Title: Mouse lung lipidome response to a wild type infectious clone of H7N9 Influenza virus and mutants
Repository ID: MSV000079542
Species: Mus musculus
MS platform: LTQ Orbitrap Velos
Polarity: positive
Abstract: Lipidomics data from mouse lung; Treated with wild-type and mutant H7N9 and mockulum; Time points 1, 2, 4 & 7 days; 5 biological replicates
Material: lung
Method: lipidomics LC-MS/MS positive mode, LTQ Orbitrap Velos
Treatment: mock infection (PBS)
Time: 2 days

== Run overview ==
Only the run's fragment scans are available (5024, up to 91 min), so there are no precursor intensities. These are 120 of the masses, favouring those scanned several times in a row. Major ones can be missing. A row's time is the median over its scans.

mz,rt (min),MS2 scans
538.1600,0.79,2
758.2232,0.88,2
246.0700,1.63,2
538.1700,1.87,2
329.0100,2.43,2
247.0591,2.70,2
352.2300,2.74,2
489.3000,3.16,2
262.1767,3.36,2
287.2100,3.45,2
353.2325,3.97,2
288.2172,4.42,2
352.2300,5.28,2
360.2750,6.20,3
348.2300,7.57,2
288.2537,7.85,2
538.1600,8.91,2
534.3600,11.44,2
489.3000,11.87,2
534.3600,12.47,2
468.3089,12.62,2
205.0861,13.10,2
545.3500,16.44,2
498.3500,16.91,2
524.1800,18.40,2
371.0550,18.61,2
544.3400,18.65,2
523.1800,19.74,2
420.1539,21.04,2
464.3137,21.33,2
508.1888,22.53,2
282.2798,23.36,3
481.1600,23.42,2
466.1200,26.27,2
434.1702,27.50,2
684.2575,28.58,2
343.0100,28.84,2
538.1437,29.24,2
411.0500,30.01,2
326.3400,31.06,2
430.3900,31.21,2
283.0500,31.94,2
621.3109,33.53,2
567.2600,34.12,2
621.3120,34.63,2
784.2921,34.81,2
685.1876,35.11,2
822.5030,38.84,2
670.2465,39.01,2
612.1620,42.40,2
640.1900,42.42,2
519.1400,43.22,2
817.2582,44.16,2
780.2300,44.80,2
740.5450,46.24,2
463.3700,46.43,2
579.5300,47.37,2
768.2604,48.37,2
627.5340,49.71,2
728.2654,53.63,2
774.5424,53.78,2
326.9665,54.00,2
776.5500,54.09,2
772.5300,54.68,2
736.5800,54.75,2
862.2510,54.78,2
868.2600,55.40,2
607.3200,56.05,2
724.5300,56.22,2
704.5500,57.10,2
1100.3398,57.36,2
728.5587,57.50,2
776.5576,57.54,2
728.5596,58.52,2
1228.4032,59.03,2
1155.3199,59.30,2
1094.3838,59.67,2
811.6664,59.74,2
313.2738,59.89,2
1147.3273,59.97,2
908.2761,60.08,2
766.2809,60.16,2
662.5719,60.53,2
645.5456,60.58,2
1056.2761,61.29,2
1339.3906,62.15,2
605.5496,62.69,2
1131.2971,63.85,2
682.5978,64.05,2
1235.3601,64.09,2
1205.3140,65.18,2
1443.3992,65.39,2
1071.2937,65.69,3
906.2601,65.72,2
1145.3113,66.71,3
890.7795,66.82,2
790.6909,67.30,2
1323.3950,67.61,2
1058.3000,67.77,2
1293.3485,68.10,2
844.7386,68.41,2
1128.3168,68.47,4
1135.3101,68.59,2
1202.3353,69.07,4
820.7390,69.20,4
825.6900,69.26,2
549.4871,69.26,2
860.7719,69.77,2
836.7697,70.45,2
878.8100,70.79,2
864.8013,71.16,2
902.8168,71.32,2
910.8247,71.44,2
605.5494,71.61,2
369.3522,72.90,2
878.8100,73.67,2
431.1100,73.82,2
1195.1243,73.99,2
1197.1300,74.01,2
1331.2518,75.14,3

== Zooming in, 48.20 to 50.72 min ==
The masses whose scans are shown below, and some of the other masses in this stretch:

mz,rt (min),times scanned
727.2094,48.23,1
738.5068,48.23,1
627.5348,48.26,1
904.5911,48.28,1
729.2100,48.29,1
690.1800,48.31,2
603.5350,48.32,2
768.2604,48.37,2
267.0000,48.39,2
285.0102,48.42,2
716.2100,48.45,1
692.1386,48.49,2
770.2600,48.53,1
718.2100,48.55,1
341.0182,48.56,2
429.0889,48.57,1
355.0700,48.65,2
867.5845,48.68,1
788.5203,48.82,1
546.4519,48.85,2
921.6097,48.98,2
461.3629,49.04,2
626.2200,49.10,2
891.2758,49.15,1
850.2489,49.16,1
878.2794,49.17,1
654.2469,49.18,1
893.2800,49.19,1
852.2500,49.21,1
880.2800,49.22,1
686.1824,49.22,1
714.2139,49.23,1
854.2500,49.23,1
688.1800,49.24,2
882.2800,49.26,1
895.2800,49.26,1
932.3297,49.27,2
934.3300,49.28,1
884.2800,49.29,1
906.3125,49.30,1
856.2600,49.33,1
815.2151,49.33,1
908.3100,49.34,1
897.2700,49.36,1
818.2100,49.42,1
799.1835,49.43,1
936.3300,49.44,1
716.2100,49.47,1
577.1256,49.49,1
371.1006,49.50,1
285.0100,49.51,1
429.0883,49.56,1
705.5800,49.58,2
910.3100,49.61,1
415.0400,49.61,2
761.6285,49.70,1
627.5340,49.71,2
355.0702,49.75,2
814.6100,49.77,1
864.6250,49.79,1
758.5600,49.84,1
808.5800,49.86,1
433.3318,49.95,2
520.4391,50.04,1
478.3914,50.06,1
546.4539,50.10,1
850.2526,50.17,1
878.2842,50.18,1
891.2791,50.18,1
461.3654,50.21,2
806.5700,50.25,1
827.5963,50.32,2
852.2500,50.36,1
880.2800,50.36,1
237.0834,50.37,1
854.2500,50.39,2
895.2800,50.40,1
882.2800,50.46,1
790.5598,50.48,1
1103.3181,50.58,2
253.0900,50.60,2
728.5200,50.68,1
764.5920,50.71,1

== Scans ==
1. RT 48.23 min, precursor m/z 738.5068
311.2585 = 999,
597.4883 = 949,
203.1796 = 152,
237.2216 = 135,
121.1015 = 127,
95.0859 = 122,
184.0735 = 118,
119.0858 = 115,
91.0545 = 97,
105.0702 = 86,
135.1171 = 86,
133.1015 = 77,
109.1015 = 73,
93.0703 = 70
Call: Ion formula C41H73NO8P+; adduct and structure open. Confidence 1.00.

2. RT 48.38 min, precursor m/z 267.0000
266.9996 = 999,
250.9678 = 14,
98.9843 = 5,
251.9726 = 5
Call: Likely inorganic or metal-containing ion. A better scan would help confirm this. Confidence 0.78.

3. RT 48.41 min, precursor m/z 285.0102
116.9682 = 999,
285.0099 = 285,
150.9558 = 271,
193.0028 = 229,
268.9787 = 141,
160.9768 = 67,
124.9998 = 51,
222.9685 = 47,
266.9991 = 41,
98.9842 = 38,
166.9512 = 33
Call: Likely inorganic or metal-containing ion. Confidence 0.80.

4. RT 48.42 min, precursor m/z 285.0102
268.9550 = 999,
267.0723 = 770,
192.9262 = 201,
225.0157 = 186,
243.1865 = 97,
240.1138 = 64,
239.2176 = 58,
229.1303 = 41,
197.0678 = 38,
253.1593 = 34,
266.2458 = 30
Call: Likely inorganic or metal-containing ion. A better scan would help confirm this. Confidence 0.78.

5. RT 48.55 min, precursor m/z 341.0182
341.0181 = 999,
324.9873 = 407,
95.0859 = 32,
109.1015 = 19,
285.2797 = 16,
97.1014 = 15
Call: Ranked ion formulas (unconfirmed): C10H15O9P2+, score 0.48. Small ions: 95.0859 C7H11+.

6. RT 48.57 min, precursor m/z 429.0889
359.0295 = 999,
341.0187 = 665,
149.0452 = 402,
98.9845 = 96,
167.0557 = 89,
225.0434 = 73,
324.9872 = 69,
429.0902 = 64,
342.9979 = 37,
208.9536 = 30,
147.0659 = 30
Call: Likely siloxane background ion. Confidence 0.95.

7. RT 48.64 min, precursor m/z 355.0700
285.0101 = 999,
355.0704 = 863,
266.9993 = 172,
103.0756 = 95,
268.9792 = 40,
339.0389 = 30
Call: Likely siloxane background ion. Confidence 0.95.

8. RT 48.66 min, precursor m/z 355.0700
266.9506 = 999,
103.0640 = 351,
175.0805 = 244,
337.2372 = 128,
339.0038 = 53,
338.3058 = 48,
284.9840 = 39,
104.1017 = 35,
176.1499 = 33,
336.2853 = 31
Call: Likely siloxane background ion. A better scan would help confirm this. Confidence 0.93.

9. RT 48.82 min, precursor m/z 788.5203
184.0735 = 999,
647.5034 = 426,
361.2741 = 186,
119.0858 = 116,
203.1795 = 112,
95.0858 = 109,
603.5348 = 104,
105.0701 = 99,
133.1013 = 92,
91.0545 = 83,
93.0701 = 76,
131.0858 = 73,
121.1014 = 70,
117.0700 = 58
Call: Ion formula C45H75NO8P+; adduct and structure open. Confidence 1.00.

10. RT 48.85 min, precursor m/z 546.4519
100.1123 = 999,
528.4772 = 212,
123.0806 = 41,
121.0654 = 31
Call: Tentative composition C34H60NO4+. A better scan would help confirm this. Confidence 0.89.

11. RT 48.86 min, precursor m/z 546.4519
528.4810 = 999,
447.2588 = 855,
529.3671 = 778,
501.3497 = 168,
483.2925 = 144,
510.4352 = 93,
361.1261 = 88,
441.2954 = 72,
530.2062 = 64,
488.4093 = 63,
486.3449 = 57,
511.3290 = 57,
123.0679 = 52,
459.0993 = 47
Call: Ion formula C34H60NO4+; adduct and structure open. A better scan would help confirm this. Much of the strong signal is not assigned to this ion.

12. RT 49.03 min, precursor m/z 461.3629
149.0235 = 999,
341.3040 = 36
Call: Tentative composition C29H49O4+. Confidence 0.82. Likely class: Benzene and substituted derivatives.
Structure candidates for C29H48O4 [M+H]+, most likely first:
1-O-decyl 2-O-undecyl benzene-1,2-dicarboxylate, CCCCCCCCCCCOC(=O)c1ccccc1C(=O)OCCCCCCCCCC: 16%
1-O-decyl 2-O-(9-methyldecyl) benzene-1,2-dicarboxylate, CCCCCCCCCCOC(=O)c1ccccc1C(=O)OCCCCCCCCC(C)C: 7%
1-O-hexadecyl 2-O-(3-methylbutyl) benzene-1,2-dicarboxylate, CCCCCCCCCCCCCCCCOC(=O)c1ccccc1C(=O)OCCC(C)C: 5%
CCCCCCCCCCCCCCOC(=O)c1ccccc1C(=O)OC(C)CCC(C)C: 5%
2-O-(8-methylnonyl) 1-O-undecyl benzene-1,2-dicarboxylate, CCCCCCCCCCCOC(=O)c1ccccc1C(=O)OCCCCCCCC(C)C: 4%
something else: 63%

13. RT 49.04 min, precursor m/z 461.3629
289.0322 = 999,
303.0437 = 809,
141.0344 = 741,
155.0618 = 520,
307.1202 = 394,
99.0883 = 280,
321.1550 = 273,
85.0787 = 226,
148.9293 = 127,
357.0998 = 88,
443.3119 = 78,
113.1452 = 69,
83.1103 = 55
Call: Tentative composition C29H49O4+. A better scan would help confirm this. Much of the strong signal is not assigned to this ion.

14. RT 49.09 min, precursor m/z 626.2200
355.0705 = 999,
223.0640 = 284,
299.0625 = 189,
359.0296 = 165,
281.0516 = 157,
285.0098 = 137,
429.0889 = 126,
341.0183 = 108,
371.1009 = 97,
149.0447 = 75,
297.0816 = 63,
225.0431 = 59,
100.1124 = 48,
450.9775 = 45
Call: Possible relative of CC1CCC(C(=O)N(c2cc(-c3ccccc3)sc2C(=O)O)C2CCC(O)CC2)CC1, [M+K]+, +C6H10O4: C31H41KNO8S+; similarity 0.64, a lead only.

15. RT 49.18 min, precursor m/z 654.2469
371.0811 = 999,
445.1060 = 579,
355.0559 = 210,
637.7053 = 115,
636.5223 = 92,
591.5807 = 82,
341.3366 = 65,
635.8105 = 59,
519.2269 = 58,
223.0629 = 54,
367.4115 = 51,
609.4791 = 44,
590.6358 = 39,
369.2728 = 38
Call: Unassigned.

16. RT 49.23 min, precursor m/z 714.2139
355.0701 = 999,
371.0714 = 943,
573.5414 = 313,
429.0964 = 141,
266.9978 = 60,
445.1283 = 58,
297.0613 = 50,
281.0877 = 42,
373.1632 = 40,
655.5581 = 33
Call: Likely siloxane background ion. Confidence 0.95.

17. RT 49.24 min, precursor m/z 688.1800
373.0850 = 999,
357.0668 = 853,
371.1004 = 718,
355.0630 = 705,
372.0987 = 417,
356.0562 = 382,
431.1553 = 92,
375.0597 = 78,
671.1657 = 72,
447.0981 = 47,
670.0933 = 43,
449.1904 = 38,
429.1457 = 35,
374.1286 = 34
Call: Likely siloxane background ion. A better scan would help confirm this. Confidence 0.93.

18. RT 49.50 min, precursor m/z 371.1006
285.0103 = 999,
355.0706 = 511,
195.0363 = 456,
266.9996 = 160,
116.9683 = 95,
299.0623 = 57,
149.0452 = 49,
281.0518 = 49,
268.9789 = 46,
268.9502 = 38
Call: Likely siloxane background ion. Confidence 0.95.

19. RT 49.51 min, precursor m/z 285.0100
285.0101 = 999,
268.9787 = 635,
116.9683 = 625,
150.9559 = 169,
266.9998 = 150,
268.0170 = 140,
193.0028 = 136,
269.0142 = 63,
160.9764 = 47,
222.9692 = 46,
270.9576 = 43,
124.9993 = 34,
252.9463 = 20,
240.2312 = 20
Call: Likely inorganic or metal-containing ion. Confidence 0.80.

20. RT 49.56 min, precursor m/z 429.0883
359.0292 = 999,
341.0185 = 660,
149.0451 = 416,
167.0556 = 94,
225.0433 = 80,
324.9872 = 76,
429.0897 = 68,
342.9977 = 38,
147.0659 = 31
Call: Likely siloxane background ion. Confidence 0.95.

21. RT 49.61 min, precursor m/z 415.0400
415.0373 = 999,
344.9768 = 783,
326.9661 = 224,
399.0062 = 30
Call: Likely inorganic or metal-containing ion. Confidence 0.80.

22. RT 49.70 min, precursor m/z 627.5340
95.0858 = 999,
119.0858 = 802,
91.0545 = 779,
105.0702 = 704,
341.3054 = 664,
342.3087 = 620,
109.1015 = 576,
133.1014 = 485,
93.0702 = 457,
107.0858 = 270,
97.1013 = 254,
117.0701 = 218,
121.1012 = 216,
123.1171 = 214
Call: Tentative composition C41H71O4+. Confidence 0.52.

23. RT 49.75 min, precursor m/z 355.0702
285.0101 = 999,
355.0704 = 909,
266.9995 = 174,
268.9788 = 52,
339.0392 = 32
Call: Likely siloxane background ion. Confidence 0.95.

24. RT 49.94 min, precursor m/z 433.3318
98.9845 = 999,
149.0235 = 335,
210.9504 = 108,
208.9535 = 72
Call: Tentative composition C27H45O4+. Much of the strong signal is not assigned to this ion.

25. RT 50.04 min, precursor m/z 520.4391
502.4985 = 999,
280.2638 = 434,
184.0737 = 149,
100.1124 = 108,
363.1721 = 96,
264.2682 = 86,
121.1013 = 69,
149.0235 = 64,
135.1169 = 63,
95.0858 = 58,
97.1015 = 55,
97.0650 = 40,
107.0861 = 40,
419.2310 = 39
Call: Small ions: 135.1169 C10H15+, 121.1013 C9H13+, 100.1124 C6H14N+, 97.1015 C7H13+, 95.0858 C7H11+.

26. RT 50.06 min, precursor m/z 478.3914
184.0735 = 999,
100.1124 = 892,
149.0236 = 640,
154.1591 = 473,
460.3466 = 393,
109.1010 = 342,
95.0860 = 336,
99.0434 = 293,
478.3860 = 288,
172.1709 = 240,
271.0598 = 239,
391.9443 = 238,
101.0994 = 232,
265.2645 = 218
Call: Small ions: 154.1591 C10H20N+, 109.1010 C8H13+, 100.1124 C6H14N+, 95.0860 C7H11+.

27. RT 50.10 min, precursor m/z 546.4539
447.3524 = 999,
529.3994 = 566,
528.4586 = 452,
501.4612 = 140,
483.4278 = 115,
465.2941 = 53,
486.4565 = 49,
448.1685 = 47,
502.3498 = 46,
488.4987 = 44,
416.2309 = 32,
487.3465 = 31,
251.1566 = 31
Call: Tentative composition C34H60NO4+. A better scan would help confirm this.

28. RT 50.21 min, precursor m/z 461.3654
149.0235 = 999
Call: Ranked ion formulas (unconfirmed): C26H53O4S+, score 0.08.

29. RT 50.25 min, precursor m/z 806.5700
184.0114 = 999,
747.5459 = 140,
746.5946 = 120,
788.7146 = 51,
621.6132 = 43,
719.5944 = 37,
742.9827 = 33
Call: Tentative composition C46H81NO8P+. A better scan would help confirm this.

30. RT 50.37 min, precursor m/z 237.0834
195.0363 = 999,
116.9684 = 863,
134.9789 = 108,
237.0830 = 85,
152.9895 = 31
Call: Likely inorganic or metal-containing ion. Confidence 0.93.

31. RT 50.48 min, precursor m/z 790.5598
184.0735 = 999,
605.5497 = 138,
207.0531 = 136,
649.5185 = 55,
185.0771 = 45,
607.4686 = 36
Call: C42H81NO10P+; most likely C42H80NO10P as [M+H]+. No structure assigned. Confidence 0.90. Likely class: Glycerophospholipids.

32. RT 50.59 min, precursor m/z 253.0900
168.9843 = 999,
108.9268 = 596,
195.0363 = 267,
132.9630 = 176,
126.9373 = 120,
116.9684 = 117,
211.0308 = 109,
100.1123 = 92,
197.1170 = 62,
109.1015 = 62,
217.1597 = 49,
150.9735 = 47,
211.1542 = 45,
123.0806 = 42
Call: Small ions: 109.1015 C8H13+.

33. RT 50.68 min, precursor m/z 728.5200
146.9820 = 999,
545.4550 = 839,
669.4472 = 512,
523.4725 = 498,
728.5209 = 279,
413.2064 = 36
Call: C38H76NNaO8P+; most likely C38H76NO8P as [M+Na]+. No structure assigned. Confidence 0.90.

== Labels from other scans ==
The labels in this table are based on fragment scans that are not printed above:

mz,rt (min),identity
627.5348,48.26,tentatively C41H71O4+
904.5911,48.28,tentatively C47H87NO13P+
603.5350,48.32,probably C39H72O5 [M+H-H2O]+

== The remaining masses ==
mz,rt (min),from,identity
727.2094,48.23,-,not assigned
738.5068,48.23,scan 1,C41H73NO8P+
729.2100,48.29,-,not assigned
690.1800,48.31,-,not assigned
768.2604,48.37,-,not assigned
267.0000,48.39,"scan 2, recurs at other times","probably an inorganic or metal-containing ion (perhaps background, or a peak's tail)"
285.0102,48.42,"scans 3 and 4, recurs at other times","probably an inorganic or metal-containing ion (perhaps background, or a peak's tail)"
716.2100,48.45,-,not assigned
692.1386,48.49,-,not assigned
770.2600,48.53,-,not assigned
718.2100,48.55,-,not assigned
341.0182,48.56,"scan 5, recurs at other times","not assigned (perhaps background, or a peak's tail)"
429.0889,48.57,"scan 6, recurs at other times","probably a siloxane background ion (perhaps background, or a peak's tail)"
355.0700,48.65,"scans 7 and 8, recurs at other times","probably a siloxane background ion (perhaps background, or a peak's tail)"
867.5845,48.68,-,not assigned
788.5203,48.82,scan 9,C45H75NO8P+
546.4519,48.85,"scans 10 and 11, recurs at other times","tentatively C34H60NO4+ (perhaps background, or a peak's tail)"
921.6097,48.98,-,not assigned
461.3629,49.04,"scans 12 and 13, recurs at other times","tentatively C29H49O4+ (perhaps background, or a peak's tail)"
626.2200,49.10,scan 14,not assigned
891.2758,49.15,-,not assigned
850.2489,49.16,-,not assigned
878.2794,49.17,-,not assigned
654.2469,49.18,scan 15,not assigned
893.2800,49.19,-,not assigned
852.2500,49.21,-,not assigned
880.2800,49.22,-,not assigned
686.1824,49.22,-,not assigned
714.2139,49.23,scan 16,probably a siloxane background ion
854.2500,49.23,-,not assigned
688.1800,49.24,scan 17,probably a siloxane background ion
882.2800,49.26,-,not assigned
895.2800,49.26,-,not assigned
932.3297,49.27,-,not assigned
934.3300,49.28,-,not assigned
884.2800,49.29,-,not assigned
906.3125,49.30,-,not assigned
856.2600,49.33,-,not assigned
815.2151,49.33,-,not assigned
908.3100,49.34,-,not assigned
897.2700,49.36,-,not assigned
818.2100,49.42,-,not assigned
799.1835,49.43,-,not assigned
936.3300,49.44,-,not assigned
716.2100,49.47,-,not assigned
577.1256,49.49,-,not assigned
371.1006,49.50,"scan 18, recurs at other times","probably a siloxane background ion (perhaps background, or a peak's tail)"
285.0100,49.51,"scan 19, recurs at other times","probably an inorganic or metal-containing ion (perhaps background, or a peak's tail)"
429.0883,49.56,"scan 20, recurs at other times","probably a siloxane background ion (perhaps background, or a peak's tail)"
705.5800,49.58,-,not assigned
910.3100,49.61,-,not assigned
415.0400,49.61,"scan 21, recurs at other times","probably an inorganic or metal-containing ion (perhaps background, or a peak's tail)"
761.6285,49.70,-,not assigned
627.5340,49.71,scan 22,tentatively C41H71O4+
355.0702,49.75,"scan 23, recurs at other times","probably a siloxane background ion (perhaps background, or a peak's tail)"
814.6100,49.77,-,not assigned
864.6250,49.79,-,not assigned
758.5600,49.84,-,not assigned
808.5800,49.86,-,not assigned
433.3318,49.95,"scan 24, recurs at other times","tentatively C27H45O4+ (the spectrum may be mixed) (perhaps background, or a peak's tail)"
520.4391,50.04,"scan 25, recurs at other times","not assigned (perhaps background, or a peak's tail)"
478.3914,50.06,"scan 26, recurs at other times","not assigned (perhaps background, or a peak's tail)"
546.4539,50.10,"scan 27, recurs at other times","tentatively C34H60NO4+ (perhaps background, or a peak's tail)"
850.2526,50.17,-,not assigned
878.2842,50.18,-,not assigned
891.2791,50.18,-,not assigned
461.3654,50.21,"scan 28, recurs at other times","not assigned (perhaps background, or a peak's tail)"
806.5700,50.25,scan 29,tentatively C46H81NO8P+
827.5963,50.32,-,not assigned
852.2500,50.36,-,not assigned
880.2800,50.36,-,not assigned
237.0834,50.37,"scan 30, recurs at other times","probably an inorganic or metal-containing ion (perhaps background, or a peak's tail)"
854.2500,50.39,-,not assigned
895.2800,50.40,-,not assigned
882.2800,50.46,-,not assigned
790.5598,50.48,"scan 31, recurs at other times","probably C42H80NO10P [M+H]+ (perhaps background, or a peak's tail)"
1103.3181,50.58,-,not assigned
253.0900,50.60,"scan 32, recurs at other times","not assigned (perhaps background, or a peak's tail)"
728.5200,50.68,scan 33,probably C38H76NO8P [M+Na]+
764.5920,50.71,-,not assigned